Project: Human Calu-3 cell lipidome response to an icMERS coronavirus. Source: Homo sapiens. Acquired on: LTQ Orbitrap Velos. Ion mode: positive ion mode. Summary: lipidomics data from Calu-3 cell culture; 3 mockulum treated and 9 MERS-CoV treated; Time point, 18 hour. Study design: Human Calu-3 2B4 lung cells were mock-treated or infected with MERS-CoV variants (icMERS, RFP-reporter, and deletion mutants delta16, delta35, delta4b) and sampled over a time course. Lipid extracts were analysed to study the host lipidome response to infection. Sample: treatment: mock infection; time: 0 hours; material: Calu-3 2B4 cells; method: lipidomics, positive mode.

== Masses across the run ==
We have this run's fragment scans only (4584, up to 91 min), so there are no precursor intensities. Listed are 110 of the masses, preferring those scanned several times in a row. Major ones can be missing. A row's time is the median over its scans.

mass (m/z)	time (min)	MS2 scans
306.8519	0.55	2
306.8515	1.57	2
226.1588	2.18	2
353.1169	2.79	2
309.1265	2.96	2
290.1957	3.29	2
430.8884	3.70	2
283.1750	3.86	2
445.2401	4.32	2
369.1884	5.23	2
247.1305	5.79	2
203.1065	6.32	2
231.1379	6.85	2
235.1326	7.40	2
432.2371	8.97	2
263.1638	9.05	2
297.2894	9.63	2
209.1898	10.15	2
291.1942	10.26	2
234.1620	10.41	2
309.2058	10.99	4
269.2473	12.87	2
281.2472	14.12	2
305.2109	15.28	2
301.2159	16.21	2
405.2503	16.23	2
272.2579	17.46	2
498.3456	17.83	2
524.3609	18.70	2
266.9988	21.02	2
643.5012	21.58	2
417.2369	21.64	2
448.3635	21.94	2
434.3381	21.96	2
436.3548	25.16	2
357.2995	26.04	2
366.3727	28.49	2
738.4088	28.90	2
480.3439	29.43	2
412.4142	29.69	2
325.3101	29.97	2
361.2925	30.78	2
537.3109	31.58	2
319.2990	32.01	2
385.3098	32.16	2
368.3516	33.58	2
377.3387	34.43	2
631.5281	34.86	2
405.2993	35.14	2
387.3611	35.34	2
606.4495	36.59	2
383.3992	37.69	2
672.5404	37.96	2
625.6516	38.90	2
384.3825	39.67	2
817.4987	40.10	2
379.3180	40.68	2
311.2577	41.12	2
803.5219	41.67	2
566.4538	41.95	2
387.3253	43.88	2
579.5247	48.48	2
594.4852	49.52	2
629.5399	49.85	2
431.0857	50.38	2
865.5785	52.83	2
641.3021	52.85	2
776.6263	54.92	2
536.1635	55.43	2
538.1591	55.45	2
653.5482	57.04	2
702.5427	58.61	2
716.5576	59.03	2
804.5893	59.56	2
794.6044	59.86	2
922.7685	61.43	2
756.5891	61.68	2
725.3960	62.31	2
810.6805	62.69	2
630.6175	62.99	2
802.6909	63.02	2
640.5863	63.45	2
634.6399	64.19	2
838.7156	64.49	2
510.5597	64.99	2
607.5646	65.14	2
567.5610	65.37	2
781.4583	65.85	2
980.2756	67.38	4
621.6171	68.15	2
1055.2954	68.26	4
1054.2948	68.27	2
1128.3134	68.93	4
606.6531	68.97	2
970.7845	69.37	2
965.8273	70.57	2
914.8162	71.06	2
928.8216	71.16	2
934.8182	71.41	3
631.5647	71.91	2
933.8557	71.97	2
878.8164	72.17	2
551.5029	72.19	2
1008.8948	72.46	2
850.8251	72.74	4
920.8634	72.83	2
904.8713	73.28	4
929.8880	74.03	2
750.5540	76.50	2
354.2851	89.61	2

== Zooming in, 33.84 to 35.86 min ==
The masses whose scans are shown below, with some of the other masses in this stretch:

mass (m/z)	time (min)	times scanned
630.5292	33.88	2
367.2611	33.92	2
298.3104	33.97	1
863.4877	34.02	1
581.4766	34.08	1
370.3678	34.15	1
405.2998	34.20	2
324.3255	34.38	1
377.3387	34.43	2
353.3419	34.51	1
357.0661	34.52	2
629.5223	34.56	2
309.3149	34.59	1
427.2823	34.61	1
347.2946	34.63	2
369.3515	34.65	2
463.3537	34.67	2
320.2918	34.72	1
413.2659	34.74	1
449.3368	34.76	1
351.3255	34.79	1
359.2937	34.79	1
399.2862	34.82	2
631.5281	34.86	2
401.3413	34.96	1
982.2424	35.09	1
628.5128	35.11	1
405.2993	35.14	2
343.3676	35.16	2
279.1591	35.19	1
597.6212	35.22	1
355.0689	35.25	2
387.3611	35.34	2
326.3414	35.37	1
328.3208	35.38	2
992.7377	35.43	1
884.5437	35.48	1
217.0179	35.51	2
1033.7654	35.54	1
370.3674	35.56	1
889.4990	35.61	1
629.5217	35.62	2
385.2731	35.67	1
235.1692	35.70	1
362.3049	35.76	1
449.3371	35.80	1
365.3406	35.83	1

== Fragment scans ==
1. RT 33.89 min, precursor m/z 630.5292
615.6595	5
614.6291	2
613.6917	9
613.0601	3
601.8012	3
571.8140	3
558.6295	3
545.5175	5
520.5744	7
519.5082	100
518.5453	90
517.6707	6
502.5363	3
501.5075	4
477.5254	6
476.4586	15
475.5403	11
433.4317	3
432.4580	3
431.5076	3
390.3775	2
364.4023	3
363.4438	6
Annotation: Likely inorganic or metal-containing ion. Confidence 0.65.

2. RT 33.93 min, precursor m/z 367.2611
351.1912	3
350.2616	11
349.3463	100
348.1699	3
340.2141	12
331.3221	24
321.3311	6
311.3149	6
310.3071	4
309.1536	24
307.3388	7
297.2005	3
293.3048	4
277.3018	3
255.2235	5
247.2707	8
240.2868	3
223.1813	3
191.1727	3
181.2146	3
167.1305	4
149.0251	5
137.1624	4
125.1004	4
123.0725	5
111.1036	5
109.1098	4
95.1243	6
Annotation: Best ion formula, uncertain: C23H36NaO2+. Another ion of the same compound would help confirm this. Some main peaks are unassigned, so the spectrum may be mixed.

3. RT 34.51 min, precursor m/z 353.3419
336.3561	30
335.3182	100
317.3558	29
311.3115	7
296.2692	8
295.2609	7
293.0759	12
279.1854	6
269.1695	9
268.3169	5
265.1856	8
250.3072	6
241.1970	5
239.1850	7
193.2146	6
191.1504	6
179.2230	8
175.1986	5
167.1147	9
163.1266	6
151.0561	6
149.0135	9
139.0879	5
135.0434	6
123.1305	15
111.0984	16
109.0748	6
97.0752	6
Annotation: Best ion formula, uncertain: C23H45O2+. This scan alone may not settle the call. Some main peaks are unassigned, so the spectrum may be mixed.

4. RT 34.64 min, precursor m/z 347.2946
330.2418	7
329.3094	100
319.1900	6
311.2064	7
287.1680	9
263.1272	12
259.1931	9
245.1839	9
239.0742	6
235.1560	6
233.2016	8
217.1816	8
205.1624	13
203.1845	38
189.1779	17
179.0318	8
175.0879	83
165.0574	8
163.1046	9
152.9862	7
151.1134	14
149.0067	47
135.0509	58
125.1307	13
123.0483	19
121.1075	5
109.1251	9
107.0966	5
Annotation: Ion formula C23H39O2+; adduct and structure open. This scan alone may not settle the call. Some main peaks are unassigned, so the spectrum may be mixed.

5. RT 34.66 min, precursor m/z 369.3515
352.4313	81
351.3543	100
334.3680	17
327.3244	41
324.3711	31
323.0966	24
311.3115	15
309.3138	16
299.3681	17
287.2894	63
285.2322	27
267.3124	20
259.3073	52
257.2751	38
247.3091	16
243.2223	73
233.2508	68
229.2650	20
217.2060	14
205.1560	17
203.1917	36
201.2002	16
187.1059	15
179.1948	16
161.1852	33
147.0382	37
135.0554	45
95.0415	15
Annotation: Ion formula C27H45+; adduct and structure open. This scan alone may not settle the call. Some main peaks are unassigned, so the spectrum may be mixed.

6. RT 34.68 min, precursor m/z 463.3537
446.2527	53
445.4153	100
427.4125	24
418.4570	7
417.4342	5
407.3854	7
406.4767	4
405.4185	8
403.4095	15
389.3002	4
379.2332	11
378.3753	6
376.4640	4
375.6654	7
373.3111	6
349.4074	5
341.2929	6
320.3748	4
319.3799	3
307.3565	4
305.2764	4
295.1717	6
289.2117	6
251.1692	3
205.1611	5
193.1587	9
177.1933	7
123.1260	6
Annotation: Best ion formula, uncertain: C27H47N2O4+. This scan alone may not settle the call. Some main peaks are unassigned, so the spectrum may be mixed.

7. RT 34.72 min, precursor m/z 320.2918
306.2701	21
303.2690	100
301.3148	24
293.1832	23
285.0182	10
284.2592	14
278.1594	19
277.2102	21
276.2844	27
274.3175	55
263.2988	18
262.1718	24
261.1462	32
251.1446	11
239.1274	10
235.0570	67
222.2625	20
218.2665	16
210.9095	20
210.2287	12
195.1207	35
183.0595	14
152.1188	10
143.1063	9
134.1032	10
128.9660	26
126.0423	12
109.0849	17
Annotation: Ion formula C19H39NNaO+; adduct and structure open. Another ion of the same compound would help confirm this. Some main peaks are unassigned, so the spectrum may be mixed.

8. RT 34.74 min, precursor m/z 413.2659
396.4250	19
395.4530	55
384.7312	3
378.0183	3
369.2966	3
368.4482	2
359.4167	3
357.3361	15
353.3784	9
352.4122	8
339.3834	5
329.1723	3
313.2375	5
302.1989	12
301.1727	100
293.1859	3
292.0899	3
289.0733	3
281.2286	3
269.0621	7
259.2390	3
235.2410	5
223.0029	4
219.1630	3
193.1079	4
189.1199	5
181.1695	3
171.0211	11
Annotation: Best ion formula, uncertain: C24H38NaO4+.

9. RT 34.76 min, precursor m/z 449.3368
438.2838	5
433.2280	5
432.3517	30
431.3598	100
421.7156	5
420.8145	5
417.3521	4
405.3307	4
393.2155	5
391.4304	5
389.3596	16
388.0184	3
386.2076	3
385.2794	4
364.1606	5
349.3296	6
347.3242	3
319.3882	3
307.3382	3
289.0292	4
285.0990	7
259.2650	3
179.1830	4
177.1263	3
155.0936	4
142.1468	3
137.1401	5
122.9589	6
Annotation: Best ion formula, uncertain: C26H45N2O4+. This scan alone may not settle the call. Some main peaks are unassigned, so the spectrum may be mixed.

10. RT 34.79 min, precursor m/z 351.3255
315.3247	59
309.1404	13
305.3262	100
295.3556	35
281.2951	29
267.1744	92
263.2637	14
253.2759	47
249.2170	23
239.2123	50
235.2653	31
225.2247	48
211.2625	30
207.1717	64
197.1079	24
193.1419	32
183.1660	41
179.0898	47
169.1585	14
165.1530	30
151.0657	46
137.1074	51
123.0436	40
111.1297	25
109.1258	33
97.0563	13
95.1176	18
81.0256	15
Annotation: Ion formula C23H43O2+; adduct and structure open. This scan alone may not settle the call. Some main peaks are unassigned, so the spectrum may be mixed.

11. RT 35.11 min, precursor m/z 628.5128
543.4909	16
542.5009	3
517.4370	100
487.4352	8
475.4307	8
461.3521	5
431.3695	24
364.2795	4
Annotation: Likely inorganic or metal-containing ion. This scan alone may not settle the call. Confidence 0.78.

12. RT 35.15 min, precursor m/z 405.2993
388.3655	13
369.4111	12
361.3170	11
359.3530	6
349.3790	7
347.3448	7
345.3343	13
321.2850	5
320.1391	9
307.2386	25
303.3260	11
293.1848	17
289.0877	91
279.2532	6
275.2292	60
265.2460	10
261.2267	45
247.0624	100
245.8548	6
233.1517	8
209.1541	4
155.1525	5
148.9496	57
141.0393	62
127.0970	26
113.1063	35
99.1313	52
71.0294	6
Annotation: Best ion formula, uncertain: C25H41O4+. This scan alone may not settle the call. Some main peaks are unassigned, so the spectrum may be mixed.

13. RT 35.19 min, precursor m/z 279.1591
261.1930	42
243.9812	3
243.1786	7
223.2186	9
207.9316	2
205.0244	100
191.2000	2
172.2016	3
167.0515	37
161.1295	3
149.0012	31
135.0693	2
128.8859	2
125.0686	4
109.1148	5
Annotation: Ion formula C16H23O4+; adduct and structure open. This scan alone may not settle the call. Some main peaks are unassigned, so the spectrum may be mixed.

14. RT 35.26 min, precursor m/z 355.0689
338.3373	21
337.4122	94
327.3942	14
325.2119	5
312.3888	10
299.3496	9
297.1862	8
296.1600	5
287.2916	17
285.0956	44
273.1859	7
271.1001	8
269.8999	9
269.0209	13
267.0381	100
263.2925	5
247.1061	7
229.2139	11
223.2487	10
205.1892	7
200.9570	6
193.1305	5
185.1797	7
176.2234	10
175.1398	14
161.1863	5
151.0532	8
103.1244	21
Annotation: Likely siloxane background ion. This scan alone may not settle the call. Confidence 0.93.

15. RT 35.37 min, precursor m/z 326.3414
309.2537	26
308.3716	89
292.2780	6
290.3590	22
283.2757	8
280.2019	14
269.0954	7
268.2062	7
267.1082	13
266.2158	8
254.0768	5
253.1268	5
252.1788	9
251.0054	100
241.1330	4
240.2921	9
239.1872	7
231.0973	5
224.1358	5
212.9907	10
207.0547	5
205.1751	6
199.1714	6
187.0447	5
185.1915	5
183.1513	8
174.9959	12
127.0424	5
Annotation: Best ion formula, uncertain: C21H44NO+. This scan alone may not settle the call. Some main peaks are unassigned, so the spectrum may be mixed.

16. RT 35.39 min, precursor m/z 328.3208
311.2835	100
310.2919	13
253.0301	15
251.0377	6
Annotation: Ion formula C20H42NO2+; adduct and structure open.

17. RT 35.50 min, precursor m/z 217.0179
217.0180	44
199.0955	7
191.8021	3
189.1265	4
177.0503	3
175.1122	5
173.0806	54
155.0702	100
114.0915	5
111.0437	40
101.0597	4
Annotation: Low-mass fragments fit 111.0437 C6H7O2+.

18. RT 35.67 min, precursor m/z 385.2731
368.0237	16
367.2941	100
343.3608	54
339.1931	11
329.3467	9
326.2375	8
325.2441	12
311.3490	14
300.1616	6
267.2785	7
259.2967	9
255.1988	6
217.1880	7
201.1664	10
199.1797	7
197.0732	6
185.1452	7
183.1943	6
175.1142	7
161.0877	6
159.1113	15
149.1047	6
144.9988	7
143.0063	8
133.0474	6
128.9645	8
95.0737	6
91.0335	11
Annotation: Ion formula C25H37O3+; adduct and structure open. This scan alone may not settle the call. Some main peaks are unassigned, so the spectrum may be mixed.

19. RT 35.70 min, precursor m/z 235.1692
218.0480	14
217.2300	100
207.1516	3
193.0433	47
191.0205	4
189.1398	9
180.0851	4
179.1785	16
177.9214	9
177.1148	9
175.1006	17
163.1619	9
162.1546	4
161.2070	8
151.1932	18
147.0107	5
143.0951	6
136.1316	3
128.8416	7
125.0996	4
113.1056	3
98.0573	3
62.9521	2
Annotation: Best ion formula, uncertain: C15H23O2+. This scan alone may not settle the call. Some main peaks are unassigned, so the spectrum may be mixed.

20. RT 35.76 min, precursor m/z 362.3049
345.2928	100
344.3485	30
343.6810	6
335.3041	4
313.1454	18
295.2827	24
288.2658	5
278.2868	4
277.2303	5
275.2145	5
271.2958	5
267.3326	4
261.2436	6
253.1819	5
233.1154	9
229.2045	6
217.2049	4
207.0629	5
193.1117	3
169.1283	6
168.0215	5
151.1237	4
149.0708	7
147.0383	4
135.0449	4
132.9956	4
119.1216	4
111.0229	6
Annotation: Best ion formula, uncertain: C23H40NO2+. Some main peaks are unassigned, so the spectrum may be mixed.

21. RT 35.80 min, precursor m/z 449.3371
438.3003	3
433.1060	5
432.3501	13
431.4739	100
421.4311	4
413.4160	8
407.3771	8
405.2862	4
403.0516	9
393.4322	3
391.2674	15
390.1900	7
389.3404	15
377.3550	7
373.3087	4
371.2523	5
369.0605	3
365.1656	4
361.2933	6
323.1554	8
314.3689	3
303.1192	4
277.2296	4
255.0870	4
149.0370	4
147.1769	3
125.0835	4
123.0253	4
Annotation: Best ion formula, uncertain: C26H45N2O4+. This scan alone may not settle the call. Some main peaks are unassigned, so the spectrum may be mixed.

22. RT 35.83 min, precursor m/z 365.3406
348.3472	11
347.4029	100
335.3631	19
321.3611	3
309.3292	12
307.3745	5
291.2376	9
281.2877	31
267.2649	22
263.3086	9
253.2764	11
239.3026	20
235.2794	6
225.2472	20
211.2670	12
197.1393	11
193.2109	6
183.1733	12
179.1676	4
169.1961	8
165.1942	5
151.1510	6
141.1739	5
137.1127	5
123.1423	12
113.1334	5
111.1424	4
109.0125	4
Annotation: Ion formula C24H45O2+; adduct and structure open. This scan alone may not settle the call. Some main peaks are unassigned, so the spectrum may be mixed.

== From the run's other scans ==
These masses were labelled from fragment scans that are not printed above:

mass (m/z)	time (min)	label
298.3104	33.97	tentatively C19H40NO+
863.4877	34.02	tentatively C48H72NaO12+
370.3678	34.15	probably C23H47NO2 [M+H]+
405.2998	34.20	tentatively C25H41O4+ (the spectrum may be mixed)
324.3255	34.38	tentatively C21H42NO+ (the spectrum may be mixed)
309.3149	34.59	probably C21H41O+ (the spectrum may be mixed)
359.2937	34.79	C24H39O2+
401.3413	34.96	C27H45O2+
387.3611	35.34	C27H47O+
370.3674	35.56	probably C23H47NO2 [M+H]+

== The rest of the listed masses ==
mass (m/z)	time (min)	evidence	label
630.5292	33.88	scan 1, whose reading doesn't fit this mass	not assigned
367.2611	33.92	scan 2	tentatively C23H36NaO2+ (the spectrum may be mixed)
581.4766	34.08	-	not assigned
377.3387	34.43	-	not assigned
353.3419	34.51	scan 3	tentatively C23H45O2+ (the spectrum may be mixed)
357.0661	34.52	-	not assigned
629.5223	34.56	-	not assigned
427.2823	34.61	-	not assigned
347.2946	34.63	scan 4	probably C23H39O2+ (the spectrum may be mixed)
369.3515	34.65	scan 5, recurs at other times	probably C27H45+ (the spectrum may be mixed) (perhaps background, or a peak's tail)
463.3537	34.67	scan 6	tentatively C27H47N2O4+ (the spectrum may be mixed)
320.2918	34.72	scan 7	probably C19H39NNaO+ (the spectrum may be mixed)
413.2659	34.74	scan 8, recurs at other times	tentatively C24H38NaO4+ (perhaps background, or a peak's tail)
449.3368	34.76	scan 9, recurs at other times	tentatively C26H45N2O4+ (the spectrum may be mixed) (perhaps background, or a peak's tail)
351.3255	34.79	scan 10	probably C23H43O2+ (the spectrum may be mixed)
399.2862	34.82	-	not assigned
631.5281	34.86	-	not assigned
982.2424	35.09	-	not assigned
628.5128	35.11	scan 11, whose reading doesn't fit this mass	not assigned
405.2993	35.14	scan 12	tentatively C25H41O4+ (the spectrum may be mixed)
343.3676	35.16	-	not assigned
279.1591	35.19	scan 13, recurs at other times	probably C16H23O4+ (the spectrum may be mixed) (perhaps background, or a peak's tail)
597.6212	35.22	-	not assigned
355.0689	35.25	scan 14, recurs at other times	probably a siloxane background ion (perhaps background, or a peak's tail)
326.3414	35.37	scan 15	tentatively C21H44NO+ (the spectrum may be mixed)
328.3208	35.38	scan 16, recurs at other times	probably C20H42NO2+ (perhaps background, or a peak's tail)
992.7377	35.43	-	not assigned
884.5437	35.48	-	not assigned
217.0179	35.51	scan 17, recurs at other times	not assigned (perhaps background, or a peak's tail)
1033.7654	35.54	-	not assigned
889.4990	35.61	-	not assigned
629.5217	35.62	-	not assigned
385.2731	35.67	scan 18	probably C25H37O3+ (the spectrum may be mixed)
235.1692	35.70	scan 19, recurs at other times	tentatively C15H23O2+ (the spectrum may be mixed) (perhaps background, or a peak's tail)
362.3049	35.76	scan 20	tentatively C23H40NO2+ (the spectrum may be mixed)
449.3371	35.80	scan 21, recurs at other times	tentatively C26H45N2O4+ (the spectrum may be mixed) (perhaps background, or a peak's tail)
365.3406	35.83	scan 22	probably C24H45O2+ (the spectrum may be mixed)